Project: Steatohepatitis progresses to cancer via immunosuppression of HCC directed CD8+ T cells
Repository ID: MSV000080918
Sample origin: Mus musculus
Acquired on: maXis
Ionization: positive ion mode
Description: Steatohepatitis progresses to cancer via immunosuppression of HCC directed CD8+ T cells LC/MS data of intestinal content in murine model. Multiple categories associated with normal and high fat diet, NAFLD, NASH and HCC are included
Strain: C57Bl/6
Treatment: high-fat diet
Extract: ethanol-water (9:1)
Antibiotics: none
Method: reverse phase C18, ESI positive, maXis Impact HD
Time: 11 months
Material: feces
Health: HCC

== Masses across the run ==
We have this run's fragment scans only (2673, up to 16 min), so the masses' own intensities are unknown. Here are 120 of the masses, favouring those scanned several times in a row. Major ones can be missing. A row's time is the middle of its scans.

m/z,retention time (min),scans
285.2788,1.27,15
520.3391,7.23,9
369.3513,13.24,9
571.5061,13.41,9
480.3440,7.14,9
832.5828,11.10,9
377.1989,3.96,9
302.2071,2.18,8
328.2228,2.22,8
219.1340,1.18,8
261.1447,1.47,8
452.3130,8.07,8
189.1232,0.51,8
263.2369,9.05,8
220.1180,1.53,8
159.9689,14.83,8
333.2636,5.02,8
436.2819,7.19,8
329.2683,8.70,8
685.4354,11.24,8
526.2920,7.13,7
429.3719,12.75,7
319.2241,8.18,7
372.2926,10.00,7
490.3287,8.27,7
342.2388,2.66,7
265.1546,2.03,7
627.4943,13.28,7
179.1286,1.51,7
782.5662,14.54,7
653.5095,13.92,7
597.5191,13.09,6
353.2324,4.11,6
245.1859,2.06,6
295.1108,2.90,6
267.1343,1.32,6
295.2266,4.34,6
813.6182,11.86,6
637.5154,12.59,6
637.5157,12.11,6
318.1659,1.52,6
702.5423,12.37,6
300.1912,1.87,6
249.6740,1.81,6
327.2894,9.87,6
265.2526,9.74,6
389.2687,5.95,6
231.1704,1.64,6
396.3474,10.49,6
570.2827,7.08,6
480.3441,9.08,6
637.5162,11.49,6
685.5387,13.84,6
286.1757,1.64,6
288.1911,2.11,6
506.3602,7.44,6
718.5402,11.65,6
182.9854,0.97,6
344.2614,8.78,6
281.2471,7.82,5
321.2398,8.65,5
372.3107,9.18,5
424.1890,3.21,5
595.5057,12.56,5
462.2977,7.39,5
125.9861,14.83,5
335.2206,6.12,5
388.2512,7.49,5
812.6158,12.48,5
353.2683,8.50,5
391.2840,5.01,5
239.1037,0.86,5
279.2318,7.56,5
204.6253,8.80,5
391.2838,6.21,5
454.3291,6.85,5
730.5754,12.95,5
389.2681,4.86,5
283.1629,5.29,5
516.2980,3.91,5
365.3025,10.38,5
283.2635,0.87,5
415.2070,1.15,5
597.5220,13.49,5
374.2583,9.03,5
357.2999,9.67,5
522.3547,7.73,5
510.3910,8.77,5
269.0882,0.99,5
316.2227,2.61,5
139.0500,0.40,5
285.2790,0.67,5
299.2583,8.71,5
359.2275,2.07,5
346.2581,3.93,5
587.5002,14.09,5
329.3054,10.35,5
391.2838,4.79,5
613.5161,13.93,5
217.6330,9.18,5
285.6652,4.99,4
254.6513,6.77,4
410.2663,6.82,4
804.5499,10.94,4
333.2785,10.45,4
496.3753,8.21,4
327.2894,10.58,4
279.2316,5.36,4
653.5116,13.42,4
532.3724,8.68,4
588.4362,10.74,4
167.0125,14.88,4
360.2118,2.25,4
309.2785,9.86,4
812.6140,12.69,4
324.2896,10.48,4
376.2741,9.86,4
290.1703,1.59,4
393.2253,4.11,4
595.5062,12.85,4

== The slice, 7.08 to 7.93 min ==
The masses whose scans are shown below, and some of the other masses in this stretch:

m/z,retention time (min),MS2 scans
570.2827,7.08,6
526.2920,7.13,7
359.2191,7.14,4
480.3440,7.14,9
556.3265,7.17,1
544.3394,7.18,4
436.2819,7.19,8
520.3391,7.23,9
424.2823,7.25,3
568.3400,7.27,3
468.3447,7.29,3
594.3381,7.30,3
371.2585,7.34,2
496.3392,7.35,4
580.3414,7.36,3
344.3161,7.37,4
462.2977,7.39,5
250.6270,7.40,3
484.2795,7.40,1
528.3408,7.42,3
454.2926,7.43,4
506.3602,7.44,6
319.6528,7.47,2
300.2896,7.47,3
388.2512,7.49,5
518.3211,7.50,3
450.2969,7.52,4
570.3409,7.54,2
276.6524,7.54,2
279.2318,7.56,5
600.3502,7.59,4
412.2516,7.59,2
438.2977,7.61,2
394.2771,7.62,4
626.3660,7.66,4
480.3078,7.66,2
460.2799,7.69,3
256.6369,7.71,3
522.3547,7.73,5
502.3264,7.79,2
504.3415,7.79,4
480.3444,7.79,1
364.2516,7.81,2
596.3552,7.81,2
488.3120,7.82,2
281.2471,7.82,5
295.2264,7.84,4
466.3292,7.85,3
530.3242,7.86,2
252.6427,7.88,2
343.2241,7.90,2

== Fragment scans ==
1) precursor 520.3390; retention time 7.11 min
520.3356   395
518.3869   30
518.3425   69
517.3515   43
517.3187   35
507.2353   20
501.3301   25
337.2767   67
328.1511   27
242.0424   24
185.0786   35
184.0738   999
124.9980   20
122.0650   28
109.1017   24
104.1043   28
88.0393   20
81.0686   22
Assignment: C26H51NO7P+; most likely C26H50NO7P as [M+H]+. No structure assigned. A better scan would help confirm this.
Annotated peaks:
184.0738 C5H15NO4P+
520.3356 precursor

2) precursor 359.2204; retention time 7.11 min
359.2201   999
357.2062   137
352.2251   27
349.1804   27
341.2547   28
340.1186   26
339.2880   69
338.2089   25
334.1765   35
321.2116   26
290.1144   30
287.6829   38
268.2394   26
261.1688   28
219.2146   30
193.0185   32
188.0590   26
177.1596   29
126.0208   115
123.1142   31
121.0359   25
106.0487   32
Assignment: Best ion formula, uncertain: C20H32NaO4+. A better scan would help confirm this.

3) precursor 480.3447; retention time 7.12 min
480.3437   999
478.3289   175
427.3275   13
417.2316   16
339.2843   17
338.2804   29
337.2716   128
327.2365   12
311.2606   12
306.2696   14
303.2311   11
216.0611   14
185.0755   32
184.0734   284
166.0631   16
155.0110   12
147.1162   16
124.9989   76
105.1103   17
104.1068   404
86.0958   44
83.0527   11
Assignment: C24H51NO6P+; most likely C24H50NO6P as [M+H]+. No structure assigned. Class: Glycerophospholipids.
Annotated peaks:
86.0958 C5H12N+
104.1068 C5H14NO+
124.9989 C2H6O4P+
184.0734 C5H15NO4P+
338.2804 C17H41NO3P+
480.3437 precursor

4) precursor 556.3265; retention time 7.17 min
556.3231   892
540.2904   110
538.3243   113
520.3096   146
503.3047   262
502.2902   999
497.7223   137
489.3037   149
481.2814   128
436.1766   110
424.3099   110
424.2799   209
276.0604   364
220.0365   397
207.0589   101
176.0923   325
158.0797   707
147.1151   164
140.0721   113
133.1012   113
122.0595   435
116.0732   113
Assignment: Best ion formula, uncertain: C32H46NO7+.

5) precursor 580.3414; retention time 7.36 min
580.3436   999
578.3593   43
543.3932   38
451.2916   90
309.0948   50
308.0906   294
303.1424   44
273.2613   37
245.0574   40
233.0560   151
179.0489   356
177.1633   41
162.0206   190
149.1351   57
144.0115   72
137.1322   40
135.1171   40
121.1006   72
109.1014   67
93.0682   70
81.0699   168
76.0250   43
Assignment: Tentatively CC(C)=CCCC(C)=CCCC(C)=CCCC(C)=CCSCC(NC(=O)CCC(N)C(=O)O)C(=O)NCC(=O)O or a related isomer (C30H49N3O6S, [M+H]+). Class: Carboxylic acids and derivatives.
Annotated peaks:
81.0699 C6H9+
109.1014 C8H13+
121.1006 C9H13+
135.1171 C10H15+
137.1322 C10H17+
144.0115 C5H6NO2S+
177.1633 C13H21+
233.0560 C11H9N2O4+
273.2613 C17H37S+
303.1424 C12H21N3O6+•
580.3436 precursor

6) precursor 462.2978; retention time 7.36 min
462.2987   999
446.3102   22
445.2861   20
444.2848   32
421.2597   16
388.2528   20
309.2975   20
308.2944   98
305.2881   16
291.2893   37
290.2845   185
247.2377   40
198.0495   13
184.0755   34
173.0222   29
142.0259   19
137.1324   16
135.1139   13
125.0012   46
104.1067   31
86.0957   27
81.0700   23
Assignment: Best ion formula, uncertain: C23H45NO6P+. Class: Glycerophospholipids.
Annotated peaks:
81.0700 C6H9+
86.0957 C5H12N+
104.1067 C5H14NO+
137.1324 C10H17+
142.0259 C2H9NO4P+
184.0755 C12H10NO+
290.2845 C20H36N+
308.2944 C20H38NO+
462.2987 precursor

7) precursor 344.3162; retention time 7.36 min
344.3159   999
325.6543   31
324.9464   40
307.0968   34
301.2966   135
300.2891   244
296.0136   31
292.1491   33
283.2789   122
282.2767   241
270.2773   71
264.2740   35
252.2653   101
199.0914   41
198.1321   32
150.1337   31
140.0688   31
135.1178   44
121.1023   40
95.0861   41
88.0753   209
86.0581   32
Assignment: Ion formula C20H42NO3+; adduct and structure open.

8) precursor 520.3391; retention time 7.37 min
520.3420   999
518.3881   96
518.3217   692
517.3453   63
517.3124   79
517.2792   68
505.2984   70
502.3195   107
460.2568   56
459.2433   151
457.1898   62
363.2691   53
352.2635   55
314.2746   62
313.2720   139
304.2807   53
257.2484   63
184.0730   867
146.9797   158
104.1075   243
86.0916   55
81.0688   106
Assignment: C26H51NO7P+; most likely C26H50NO7P as [M+H]+. No structure assigned.

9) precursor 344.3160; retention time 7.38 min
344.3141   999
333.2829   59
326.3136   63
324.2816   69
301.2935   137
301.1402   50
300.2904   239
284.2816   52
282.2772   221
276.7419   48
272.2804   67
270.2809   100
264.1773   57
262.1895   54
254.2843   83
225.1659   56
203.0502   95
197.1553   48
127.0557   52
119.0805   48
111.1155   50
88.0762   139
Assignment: Ion formula C20H42NO3+; adduct and structure open.

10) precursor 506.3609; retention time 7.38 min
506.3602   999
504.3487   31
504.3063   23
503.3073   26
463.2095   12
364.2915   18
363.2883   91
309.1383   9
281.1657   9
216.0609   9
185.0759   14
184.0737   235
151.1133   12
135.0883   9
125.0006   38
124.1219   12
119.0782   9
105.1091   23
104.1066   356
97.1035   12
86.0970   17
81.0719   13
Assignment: Probably LPC O-18:2, C26H52NO6P, as [M+H]+. A better scan would help confirm this.
Annotated peaks:
86.0970 C5H12N+
104.1066 C5H14NO+
125.0006 C2H6O4P+
184.0737 C5H15NO4P+
363.2883 C23H39O3+
506.3602 precursor

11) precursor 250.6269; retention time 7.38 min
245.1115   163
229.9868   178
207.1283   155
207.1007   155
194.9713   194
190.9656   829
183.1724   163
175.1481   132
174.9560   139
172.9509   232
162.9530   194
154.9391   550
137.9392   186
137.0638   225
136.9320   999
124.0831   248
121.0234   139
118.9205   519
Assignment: Likely inorganic or metal-containing ion.

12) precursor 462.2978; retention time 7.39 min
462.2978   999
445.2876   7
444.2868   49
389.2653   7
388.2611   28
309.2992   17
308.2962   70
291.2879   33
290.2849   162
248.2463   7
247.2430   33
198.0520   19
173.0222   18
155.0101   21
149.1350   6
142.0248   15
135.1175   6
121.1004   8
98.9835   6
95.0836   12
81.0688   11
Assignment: Probably LPE O-18:3, C23H44NO6P, as [M+H]+.
Annotated peaks:
121.1004 C9H13+
155.0101 C3H8O5P+
198.0520 C5H13NO5P+
290.2849 C20H36N+
388.2611 C20H39NO4P+ loss of C3H6O2
444.2868 C23H43NO5P+ loss of H2O
462.2978 precursor

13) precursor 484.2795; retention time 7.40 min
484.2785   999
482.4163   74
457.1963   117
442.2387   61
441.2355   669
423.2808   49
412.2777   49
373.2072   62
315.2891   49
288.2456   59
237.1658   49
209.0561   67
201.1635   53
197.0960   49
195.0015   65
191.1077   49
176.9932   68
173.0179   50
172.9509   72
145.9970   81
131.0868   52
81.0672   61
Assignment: Comes out with scan 12, and the two masses fit one molecule, C23H44NO6P, as [M+H]+ there and [M+Na]+ here. So this ion is probably C23H44NNaO6P+.
Annotated peaks:
145.9970 C2H6NNaO3P+
197.0960 C14H13O+
201.1635 C15H21+
315.2891 C19H39O3+
441.2355 C21H39NaO6P+ loss of C2H5N
484.2785 precursor

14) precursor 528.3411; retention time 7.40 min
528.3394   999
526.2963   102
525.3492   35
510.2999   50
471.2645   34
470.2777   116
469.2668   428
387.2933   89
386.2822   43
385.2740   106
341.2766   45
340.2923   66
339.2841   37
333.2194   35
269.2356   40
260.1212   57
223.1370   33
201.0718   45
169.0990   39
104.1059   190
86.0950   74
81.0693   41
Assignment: Appears at about the same time as scan 10, and together they fit one molecule, C26H52NO6P, as [M+H]+ there and [M+Na]+ here. Probably LPC O-18:2, C26H52NO6P, as [M+Na]+.
Annotated peaks:
81.0693 C6H9+
104.1059 C5H14NO+
333.2194 C17H34O4P+
385.2740 C25H37O3+
386.2822 C21H41NO3P+
469.2668 C23H43NaO6P+ loss of C3H9N
528.3394 precursor

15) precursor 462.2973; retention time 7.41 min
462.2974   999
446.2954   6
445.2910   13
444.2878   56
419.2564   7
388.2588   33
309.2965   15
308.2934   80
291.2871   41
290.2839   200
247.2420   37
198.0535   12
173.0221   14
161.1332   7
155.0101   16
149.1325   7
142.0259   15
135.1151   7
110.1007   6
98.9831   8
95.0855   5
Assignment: Probably LPE O-18:3, C23H44NO6P, as [M+H]+.
Annotated peaks:
98.9831 H4O4P+
142.0259 C2H9NO4P+
155.0101 C3H8O5P+
247.2420 C18H31+
290.2839 C20H36N+
308.2934 C20H38NO+
444.2878 C23H43NO5P+ loss of H2O
462.2974 precursor

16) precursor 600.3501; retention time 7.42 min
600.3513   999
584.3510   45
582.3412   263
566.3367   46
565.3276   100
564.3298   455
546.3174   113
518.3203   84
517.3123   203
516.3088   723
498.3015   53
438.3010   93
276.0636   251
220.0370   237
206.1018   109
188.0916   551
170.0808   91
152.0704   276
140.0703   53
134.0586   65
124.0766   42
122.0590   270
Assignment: Losses from the precursor: H2O to 582.3412, 2 H2O to 564.3298, 3 H2O to 546.3174. Small ions: 170.0808 C8H12NO3+, 152.0704 C8H10NO2+, 140.0703 C7H10NO2+.

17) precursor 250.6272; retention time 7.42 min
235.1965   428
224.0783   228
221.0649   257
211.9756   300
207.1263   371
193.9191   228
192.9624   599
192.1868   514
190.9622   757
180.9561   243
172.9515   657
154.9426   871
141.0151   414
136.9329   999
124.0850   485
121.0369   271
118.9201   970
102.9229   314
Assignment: Likely inorganic or metal-containing ion.

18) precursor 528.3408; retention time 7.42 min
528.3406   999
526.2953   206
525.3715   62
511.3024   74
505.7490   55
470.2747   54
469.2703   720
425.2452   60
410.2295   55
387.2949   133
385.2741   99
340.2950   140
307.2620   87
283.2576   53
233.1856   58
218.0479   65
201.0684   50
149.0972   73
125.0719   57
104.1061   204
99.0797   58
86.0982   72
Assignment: Comes out with scan 10, and together they fit one molecule, C26H52NO6P, as [M+H]+ there and [M+Na]+ here. The ion is then C26H52NNaO6P+.
Annotated peaks:
99.0797 C6H11O+
104.1061 C5H14NO+
307.2620 C20H35O2+
385.2741 C25H37O3+
469.2703 C23H43NaO6P+ loss of C3H9N
528.3406 precursor

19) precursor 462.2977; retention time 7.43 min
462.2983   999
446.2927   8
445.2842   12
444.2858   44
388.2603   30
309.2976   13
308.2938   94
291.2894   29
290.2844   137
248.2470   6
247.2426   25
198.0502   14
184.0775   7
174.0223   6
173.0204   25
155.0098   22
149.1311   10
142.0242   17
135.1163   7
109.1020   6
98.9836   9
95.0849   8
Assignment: Probably LPE O-18:3, C23H44NO6P, as [M+H]+.
Annotated peaks:
95.0849 C7H11+
98.9836 H4O4P+
109.1020 C8H13+
135.1163 C10H15+
155.0098 C3H8O5P+
173.0204 C3H10O6P+
247.2426 C18H31+
290.2844 C20H36N+
308.2938 C20H38NO+
388.2603 C20H39NO4P+ loss of C3H6O2
444.2858 C23H43NO5P+ loss of H2O
462.2983 precursor

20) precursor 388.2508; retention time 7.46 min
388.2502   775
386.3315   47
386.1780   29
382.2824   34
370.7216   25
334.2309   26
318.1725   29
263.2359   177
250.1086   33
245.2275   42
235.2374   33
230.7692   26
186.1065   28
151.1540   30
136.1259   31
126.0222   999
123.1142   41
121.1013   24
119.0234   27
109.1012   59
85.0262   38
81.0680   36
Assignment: A weak lead: FA 18:2 amide of taurine, C20H37NO4S, [M+H]+. A better scan would help confirm this.
Annotated peaks:
109.1012 C8H13+
126.0222 C2H8NO3S+
263.2359 C18H31O+
388.2502 precursor

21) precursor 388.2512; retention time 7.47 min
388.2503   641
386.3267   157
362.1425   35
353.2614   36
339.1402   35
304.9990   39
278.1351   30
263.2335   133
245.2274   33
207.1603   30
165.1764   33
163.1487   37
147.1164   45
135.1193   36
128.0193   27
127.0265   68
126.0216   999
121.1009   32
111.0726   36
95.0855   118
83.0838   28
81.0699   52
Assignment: A weak lead: FA 18:2 amide of taurine, C20H37NO4S, [M+H]+. A better scan would help confirm this.
Annotated peaks:
81.0699 C6H9+
95.0855 C7H11+
126.0216 C2H8NO3S+
147.1164 C11H15+
388.2503 precursor

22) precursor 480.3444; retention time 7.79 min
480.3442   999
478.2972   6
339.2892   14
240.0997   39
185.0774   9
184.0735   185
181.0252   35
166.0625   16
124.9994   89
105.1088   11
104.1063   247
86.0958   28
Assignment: C24H51NO6P+; most likely C24H50NO6P as [M+H]+. No structure assigned. Class: Glycerophospholipids.
Annotated peaks:
86.0958 C5H12N+
104.1063 C5H14NO+
124.9994 C2H6O4P+
166.0625 C5H13NO3P+
181.0252 C5H10O5P+
184.0735 C5H15NO4P+
240.0997 C8H19NO5P+
339.2892 C21H39O3+
480.3442 precursor

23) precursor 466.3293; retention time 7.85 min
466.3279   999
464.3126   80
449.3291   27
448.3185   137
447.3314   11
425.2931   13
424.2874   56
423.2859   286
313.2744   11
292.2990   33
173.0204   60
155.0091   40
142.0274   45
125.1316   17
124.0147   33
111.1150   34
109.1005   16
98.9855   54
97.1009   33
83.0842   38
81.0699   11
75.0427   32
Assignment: Probably LPE O-18:1, C23H48NO6P, as [M+H]+.
Annotated peaks:
97.1009 C7H13+
109.1005 C8H13+
124.0147 C2H7NO3P+
125.1316 C9H17+
173.0204 C3H10O6P+
292.2990 C20H38N+
423.2859 C21H44O6P+ loss of C2H5N
448.3185 C23H47NO5P+ loss of H2O
466.3279 precursor

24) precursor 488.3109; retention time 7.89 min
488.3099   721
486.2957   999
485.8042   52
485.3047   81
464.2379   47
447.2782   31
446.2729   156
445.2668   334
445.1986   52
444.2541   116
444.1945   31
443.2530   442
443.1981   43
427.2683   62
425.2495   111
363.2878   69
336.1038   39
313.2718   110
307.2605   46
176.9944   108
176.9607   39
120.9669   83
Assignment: Elutes with scan 23, and together they fit one molecule, C23H48NO6P, as [M+H]+ there and [M+Na]+ here. So this ion is probably C23H48NNaO6P+.

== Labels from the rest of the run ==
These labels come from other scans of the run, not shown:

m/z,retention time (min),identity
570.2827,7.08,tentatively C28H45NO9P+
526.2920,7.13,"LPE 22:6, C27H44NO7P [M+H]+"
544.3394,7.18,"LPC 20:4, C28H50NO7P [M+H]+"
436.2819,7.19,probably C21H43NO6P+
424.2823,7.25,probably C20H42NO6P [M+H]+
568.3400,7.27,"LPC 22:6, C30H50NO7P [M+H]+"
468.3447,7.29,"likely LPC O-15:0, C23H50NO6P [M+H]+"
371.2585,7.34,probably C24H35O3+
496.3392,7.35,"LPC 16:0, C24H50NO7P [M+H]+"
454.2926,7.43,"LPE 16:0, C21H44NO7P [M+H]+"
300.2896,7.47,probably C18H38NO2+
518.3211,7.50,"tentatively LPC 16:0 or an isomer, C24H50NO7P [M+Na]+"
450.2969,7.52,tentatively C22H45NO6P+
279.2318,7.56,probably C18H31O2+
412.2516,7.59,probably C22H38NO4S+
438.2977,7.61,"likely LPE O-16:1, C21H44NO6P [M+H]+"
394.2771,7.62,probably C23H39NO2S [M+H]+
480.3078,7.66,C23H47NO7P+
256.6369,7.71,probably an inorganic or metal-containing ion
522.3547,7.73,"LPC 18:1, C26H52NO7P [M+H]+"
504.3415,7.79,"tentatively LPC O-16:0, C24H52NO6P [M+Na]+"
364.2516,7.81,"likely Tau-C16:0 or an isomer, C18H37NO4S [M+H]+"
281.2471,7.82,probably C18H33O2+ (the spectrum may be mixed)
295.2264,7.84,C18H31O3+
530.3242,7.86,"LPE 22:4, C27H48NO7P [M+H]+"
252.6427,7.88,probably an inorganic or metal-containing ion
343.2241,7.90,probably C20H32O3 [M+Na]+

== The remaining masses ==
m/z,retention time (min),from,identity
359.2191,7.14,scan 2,tentatively C20H32NaO4+
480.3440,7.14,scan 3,probably C24H50NO6P [M+H]+
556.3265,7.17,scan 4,tentatively C32H46NO7+
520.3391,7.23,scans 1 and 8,probably C26H50NO7P [M+H]+
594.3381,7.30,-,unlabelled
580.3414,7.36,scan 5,"tentatively CC(C)=CCCC(C)=CCCC(C)=CCCC(C)=CCSCC(NC(=O)CCC(N)C(=O)O)C(=O)NCC(=O)O or an isomer, C30H49N3O6S [M+H]+"
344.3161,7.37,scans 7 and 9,probably C20H42NO3+
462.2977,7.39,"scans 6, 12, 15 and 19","likely LPE O-18:3, C23H44NO6P [M+H]+"
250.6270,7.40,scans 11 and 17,probably an inorganic or metal-containing ion
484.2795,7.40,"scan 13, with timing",probably [M+Na]+ of the molecule that gives 462.2977 (likely LPE O-18:3)
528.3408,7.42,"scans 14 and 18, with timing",probably [M+Na]+ of the molecule that gives 506.3602 (likely LPC O-18:2)
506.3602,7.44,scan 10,"likely LPC O-18:2, C26H52NO6P [M+H]+"
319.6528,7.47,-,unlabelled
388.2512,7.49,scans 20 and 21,"tentatively FA 18:2 amide of taurine, C20H37NO4S [M+H]+"
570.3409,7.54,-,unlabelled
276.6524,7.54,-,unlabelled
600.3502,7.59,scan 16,unlabelled
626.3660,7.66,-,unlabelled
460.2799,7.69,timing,probably [M+Na]+ of the molecule that gives 438.2977 (likely LPE O-16:1)
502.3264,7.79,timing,probably [M+Na]+ of the molecule that gives 480.3444 (C24H50NO6P)
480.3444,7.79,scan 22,probably C24H50NO6P [M+H]+
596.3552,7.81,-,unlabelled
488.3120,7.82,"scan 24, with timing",probably [M+Na]+ of the molecule that gives 466.3292 (likely LPE O-18:1)
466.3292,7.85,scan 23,"likely LPE O-18:1, C23H48NO6P [M+H]+"

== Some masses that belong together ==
- At 7.39 min, 2 masses probably come from one molecule, likely LPE O-18:3 (C23H44NO6P): 462.2977 [M+H]+ and 484.2795 [M+Na]+.
- At 7.44 min, 2 masses probably come from one molecule, likely LPC O-18:2 (C26H52NO6P): 506.3602 [M+H]+ and 528.3408 [M+Na]+.
- At 7.61 min, 2 masses probably come from one molecule, likely LPE O-16:1 (C21H44NO6P): 438.2977 [M+H]+ and 460.2799 [M+Na]+.
- At 7.79 min, 2 masses probably come from one molecule, C24H50NO6P: 480.3444 [M+H]+ and 502.3264 [M+Na]+.
- At 7.85 min, 2 masses probably come from one molecule, likely LPE O-18:1 (C23H48NO6P): 466.3292 [M+H]+ and 488.3120 [M+Na]+.